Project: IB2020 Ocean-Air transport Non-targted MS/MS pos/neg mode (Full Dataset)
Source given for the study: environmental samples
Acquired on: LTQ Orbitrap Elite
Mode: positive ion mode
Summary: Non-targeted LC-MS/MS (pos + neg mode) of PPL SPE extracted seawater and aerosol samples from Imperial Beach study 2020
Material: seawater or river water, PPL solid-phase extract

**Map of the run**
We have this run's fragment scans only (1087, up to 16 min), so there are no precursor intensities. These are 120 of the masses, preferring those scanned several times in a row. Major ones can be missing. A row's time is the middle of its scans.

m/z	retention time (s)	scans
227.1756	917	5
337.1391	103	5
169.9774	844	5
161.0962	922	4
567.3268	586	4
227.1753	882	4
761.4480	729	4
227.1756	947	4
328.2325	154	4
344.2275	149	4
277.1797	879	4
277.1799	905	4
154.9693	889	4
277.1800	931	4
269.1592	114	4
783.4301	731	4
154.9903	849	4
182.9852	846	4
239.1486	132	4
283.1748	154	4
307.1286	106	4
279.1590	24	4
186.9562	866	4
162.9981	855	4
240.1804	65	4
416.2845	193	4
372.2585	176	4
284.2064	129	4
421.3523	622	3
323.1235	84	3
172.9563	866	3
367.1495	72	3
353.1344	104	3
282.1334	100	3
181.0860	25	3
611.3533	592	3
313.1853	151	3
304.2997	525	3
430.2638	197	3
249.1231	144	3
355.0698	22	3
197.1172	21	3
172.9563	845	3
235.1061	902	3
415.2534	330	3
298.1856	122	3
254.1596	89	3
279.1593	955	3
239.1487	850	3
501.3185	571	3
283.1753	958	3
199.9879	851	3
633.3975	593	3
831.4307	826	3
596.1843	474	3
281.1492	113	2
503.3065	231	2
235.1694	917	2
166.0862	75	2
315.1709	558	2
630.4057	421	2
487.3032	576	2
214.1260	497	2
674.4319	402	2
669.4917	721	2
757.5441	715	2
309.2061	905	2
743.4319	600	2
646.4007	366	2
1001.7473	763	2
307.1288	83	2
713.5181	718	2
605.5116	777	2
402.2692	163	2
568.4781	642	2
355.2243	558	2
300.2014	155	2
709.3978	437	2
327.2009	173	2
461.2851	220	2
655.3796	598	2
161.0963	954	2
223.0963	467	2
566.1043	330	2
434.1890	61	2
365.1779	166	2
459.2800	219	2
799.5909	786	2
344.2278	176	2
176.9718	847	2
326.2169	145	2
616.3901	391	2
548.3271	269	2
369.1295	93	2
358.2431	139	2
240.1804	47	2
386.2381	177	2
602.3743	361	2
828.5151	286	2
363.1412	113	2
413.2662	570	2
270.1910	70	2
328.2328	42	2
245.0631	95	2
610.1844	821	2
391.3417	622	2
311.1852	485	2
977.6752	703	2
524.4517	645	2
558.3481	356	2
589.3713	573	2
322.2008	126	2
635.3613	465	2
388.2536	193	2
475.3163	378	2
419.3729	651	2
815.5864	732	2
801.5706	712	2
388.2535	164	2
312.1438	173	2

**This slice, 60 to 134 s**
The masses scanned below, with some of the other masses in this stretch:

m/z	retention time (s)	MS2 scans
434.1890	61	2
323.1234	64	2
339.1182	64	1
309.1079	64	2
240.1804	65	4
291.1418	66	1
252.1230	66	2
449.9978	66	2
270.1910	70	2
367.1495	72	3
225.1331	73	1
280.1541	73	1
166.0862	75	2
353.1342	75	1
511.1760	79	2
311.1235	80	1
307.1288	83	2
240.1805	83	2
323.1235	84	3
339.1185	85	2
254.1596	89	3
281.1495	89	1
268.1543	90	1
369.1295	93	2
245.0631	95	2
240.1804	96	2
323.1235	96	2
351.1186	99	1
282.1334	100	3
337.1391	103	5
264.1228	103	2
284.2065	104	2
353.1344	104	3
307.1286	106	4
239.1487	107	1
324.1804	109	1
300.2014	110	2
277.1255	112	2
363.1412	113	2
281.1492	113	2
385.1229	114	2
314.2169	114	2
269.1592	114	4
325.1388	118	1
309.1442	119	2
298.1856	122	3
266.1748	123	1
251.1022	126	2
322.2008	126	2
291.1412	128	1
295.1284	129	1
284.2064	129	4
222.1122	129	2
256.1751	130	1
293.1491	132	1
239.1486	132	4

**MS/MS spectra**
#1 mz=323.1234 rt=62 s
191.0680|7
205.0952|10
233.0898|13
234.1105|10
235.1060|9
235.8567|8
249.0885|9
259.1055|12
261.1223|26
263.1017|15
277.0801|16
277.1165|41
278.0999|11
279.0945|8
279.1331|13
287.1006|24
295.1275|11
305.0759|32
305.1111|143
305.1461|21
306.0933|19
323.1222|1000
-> Fragments: 305.1111 C15H17N2O5+, 277.1165 C14H17N2O4+, 261.1223 C14H17N2O3+. Ion formula C15H19N2O6+; adduct and structure open. Confidence 0.99.

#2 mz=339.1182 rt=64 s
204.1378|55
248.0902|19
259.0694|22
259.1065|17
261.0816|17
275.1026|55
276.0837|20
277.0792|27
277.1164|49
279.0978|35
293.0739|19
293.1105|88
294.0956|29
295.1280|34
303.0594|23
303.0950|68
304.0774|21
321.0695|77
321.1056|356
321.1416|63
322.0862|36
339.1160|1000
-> Assigned product ions: 275.1026 C14H15N2O4+, 204.1378 C13H18NO+. C15H19N2O7+; most likely C15H18N2O7 as [M+H]+. No structure assigned.

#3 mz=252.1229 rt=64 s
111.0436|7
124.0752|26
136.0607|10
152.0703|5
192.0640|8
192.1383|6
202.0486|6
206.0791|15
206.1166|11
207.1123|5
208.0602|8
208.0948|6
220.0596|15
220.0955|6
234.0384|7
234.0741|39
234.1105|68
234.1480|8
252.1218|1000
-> C13H18NO4+; most likely C13H17NO4 as [M+H]+. No structure assigned.

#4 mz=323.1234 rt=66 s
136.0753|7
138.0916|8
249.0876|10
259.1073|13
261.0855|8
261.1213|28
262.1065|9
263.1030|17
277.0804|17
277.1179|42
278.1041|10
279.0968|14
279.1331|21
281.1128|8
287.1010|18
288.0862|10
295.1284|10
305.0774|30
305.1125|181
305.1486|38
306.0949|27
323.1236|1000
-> Ion formula C15H19N2O6+; adduct and structure open. Confidence 0.99.

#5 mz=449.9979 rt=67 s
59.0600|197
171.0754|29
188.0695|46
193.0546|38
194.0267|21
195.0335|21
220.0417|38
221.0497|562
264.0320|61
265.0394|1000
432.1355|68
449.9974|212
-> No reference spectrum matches. Candidate ion formulas, none certain: C18H13ClN3O5S2+ 0.47. Small ions: 59.0600 C2H7N2+.

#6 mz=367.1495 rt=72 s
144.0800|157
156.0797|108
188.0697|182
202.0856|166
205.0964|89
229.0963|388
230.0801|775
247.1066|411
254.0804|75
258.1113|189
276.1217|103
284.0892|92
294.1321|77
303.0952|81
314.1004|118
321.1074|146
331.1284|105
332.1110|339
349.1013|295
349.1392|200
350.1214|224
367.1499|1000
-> [M+H]+ of C17H22N2O7; best candidate, uncertain: Tryptophan 2-C-mannoside, NC(Cc1c(C2OC(CO)C(O)C(O)C2O)[nH]c2ccccc12)C(=O)O. Confidence 0.60.
Structure candidates for C17H22N2O7 [M+H]+, most likely first:
- Tryptophan 2-C-mannoside, NC(Cc1c(C2OC(CO)C(O)C(O)C2O)[nH]c2ccccc12)C(=O)O 60%
- O=C(O)C1Cc2c([nH]c3ccccc23)C(C(O)C(O)C(O)C(O)CO)N1 10%
- 1-beta-D-Glucopyranosyl-L-tryptophan, NC(Cc1cn(C2OC(CO)C(O)C(O)C2O)c2ccccc12)C(=O)O 6%
- none of these 24%

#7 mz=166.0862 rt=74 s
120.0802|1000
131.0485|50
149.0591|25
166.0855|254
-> Ion formula C9H12NO2+; adduct and structure open. Confidence 1.00.

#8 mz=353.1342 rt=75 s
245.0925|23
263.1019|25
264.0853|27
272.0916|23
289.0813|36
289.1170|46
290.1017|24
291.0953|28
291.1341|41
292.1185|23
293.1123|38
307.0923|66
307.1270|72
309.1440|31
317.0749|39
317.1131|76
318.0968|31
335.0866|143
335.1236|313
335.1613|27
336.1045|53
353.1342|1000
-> Ion formula probably C16H21N2O7+. This scan alone may not settle the call. Confidence 0.83.

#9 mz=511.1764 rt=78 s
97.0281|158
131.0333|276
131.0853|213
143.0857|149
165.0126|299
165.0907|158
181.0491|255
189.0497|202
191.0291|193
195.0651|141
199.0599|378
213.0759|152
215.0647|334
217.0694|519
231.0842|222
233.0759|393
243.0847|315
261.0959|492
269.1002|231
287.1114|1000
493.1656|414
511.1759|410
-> Assigned ions: 493.1656 C19H20F3N10O3+, 131.0333 C5H7O4+. Formula only (level 4): ion C19H22F3N10O4+; adduct uncertain.

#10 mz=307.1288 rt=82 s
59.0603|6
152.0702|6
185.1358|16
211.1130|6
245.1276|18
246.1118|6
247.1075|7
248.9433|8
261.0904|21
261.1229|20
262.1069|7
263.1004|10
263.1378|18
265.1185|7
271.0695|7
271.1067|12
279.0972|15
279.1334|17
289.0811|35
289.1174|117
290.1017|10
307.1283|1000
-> Ion formula C15H19N2O5+; adduct and structure open. Confidence 0.99.

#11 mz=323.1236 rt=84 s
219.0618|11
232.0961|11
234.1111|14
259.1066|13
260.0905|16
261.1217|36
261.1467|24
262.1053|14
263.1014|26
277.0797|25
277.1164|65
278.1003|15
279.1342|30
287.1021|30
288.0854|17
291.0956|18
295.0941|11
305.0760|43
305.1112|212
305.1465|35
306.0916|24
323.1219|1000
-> Ion formula C15H19N2O6+; adduct and structure open. Confidence 0.99.

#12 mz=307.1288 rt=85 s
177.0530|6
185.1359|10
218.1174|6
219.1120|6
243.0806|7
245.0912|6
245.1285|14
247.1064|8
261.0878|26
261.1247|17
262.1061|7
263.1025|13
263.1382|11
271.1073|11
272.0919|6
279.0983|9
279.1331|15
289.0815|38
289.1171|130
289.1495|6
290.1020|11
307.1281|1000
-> Ion formula C15H19N2O5+; adduct and structure open. Confidence 0.99.

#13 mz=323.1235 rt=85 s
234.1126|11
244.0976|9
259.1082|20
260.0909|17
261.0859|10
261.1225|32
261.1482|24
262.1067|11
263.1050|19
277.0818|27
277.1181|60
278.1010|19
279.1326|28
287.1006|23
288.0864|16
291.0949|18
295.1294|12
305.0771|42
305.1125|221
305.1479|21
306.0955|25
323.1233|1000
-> Peaks explained: 305.1125 C15H17N2O5+, 277.1181 C14H17N2O4+. Ion formula C15H19N2O6+; adduct and structure open. Confidence 0.99.

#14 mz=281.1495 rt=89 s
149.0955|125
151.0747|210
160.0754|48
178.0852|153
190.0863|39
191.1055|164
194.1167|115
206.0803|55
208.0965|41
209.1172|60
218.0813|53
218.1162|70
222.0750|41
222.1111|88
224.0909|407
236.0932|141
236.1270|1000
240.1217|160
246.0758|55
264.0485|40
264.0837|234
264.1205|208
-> Ion formula C14H21N2O4+; adduct and structure open. This scan alone may not settle the call. Confidence 0.92.

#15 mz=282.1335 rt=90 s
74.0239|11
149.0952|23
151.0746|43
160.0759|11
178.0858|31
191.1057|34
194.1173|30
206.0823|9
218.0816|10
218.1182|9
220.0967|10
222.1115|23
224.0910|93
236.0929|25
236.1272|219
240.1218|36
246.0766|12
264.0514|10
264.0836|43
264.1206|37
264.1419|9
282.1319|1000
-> C14H20NO5+; most likely C14H19NO5 as [M+H]+. No structure assigned. Confidence 0.98.

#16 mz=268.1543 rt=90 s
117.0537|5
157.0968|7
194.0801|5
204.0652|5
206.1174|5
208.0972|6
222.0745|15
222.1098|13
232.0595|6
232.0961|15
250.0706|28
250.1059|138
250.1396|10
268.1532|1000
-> Ion formula probably C14H22NO4+. Another ion of the same compound would help confirm this.

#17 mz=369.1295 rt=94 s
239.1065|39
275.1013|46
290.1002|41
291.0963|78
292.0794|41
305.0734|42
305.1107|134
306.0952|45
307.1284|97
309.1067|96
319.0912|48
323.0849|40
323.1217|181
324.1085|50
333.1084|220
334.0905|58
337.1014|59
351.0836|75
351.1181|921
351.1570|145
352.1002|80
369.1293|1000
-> C16H21N2O8+; most likely C16H20N2O8 as [M+H]+. No structure assigned. This scan alone may not settle the call. Confidence 0.80.

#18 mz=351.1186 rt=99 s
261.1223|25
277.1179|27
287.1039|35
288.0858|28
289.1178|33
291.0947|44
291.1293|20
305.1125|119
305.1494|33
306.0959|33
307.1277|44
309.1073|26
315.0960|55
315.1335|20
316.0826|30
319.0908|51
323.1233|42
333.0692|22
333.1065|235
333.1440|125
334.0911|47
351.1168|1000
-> Ion formula probably C16H19N2O7+. Another ion of the same compound would help confirm this. Confidence 0.63.

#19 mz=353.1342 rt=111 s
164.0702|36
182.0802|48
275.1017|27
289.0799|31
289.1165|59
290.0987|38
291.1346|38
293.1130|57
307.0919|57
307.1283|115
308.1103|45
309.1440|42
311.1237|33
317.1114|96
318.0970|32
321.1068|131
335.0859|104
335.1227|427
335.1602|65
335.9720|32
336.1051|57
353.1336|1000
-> Ion formula probably C16H21N2O7+. The call may need more than this one scan. Confidence 0.68.

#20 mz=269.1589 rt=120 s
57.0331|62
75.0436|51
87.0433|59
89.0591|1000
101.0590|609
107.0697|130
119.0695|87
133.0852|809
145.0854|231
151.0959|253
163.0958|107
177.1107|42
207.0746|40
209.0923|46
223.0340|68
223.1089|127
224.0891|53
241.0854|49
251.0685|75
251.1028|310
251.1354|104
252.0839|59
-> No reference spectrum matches. Candidate ion formulas, none certain: C11H25O7+ 0.48. Small ions: 163.0958 C7H15O4+, 151.0959 C6H15O4+, 119.0695 C5H11O3+, 107.0697 C4H11O3+, 89.0591 C4H9O2+. Often a marker: 89.0591 (polyethylene glycol unit); isomers are possible.

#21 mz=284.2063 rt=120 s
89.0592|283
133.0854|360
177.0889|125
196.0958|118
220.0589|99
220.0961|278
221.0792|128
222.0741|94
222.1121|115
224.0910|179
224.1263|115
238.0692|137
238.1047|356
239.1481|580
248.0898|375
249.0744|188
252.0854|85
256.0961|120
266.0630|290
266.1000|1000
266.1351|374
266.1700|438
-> Ion formula C12H30NO6+; adduct and structure open. This scan alone may not settle the call.

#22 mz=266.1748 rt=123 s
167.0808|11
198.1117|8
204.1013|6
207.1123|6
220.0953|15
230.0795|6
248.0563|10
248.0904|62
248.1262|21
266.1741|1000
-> Ion formula probably C15H24NO3+. This scan alone may not settle the call.

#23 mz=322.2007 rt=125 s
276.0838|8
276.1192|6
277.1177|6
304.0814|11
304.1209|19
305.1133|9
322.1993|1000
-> Ion formula probably C18H28NO4+. This scan alone may not settle the call.

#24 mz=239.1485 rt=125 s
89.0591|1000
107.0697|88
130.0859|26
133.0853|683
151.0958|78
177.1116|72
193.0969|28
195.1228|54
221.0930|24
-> Fragment formulas: 177.1116 C8H17O4+, 151.0958 C6H15O4+, 107.0697 C4H11O3+, 89.0591 C4H9O2+. [M+H]+ of C10H22O6, probably pentaethylene glycol, OCCOCCOCCOCCOCCO. Confidence 0.84.
Structure candidates for C10H22O6 [M+H]+, most likely first:
- pentaethylene glycol, OCCOCCOCCOCCOCCO 84%
- none of these 16%

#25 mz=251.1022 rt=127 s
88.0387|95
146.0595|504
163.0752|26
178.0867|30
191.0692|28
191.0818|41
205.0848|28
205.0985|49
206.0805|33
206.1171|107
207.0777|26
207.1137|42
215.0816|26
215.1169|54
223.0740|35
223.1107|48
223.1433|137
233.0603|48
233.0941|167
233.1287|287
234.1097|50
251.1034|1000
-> Fragments: 215.0816 C12H11N2O2+, 206.0805 C11H12NO3+, 191.0692 C11H11O3+, 163.0752 C10H11O2+, 146.0595 C9H8NO+, 88.0387 C3H6NO2+. Ion formula C12H15N2O4+; adduct and structure open.

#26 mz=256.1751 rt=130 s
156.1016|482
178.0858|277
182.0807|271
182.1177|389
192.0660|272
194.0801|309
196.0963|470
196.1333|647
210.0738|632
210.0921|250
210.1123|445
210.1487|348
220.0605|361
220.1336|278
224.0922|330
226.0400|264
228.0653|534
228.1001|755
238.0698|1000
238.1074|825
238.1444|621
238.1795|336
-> Ion formula probably C10H26NO6+. Another ion of the same compound would help confirm this.

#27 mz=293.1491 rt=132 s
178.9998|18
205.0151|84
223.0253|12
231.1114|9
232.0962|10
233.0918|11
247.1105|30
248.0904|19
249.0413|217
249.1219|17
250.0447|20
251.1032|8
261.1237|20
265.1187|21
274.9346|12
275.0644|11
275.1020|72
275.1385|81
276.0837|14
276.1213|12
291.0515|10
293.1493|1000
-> Ion formula C15H21N2O4+; adduct and structure open. This scan alone may not settle the call.

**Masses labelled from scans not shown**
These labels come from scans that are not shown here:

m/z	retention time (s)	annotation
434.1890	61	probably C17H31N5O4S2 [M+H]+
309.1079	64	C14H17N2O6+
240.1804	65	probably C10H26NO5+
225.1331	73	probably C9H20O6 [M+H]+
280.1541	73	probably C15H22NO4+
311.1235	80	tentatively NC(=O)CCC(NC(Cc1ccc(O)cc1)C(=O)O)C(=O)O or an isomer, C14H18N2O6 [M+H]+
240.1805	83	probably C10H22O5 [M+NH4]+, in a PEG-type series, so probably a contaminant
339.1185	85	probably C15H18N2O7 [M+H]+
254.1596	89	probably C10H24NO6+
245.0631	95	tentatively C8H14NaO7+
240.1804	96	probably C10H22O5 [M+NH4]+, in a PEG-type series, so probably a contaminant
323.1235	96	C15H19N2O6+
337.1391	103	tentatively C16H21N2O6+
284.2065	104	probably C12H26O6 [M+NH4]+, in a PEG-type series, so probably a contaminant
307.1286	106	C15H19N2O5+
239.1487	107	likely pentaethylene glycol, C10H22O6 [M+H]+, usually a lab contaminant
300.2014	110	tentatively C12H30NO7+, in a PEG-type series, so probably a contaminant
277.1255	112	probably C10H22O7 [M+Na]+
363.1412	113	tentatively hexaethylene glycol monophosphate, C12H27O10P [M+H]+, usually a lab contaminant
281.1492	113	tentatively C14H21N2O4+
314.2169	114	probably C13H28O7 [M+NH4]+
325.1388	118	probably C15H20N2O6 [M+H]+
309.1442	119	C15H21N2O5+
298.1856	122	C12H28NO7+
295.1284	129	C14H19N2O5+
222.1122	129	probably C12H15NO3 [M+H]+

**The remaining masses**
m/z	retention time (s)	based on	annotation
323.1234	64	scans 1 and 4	C15H19N2O6+
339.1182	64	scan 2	probably C15H18N2O7 [M+H]+
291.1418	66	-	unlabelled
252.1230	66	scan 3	probably C13H17NO4 [M+H]+
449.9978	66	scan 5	unlabelled
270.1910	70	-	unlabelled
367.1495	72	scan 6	tentatively Tryptophan 2-C-mannoside, C17H22N2O7 [M+H]+
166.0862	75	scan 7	C9H12NO2+
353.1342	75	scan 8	tentatively C16H21N2O7+
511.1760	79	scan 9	C19H22F3N10O4+
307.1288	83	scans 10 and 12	C15H19N2O5+
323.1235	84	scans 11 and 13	C15H19N2O6+
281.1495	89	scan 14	probably C14H21N2O4+
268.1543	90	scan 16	tentatively C14H22NO4+
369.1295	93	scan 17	probably C16H20N2O8 [M+H]+
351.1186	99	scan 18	tentatively C16H19N2O7+
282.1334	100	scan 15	probably C14H19NO5 [M+H]+
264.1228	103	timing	probably [M+H-H2O]+ of the molecule that gives 282.1334 (C14H19NO5)
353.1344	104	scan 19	tentatively C16H21N2O7+
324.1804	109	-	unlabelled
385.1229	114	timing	probably [M+Na]+ of the molecule that gives 363.1412 (tentatively hexaethylene glycol monophosphate), usually a lab contaminant
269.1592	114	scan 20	unlabelled
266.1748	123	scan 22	tentatively C15H24NO3+
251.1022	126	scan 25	probably C12H15N2O4+
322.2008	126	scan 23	tentatively C18H28NO4+
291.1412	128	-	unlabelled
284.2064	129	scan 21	probably C12H30NO6+, in a PEG-type series, so probably a contaminant
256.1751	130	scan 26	tentatively C10H26NO6+, in a PEG-type series, so probably a contaminant
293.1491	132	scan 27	probably C15H21N2O4+
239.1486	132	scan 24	likely pentaethylene glycol, C10H22O6 [M+H]+, usually a lab contaminant

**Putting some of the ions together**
- At 100 s, 2 masses probably come from one molecule, C14H19NO5: 282.1334 [M+H]+ and 264.1228 [M+H-H2O]+.
- At 113 s, 2 masses probably come from one molecule, tentatively hexaethylene glycol monophosphate (C12H27O10P), usually a lab contaminant: 363.1412 [M+H]+ and 385.1229 [M+Na]+.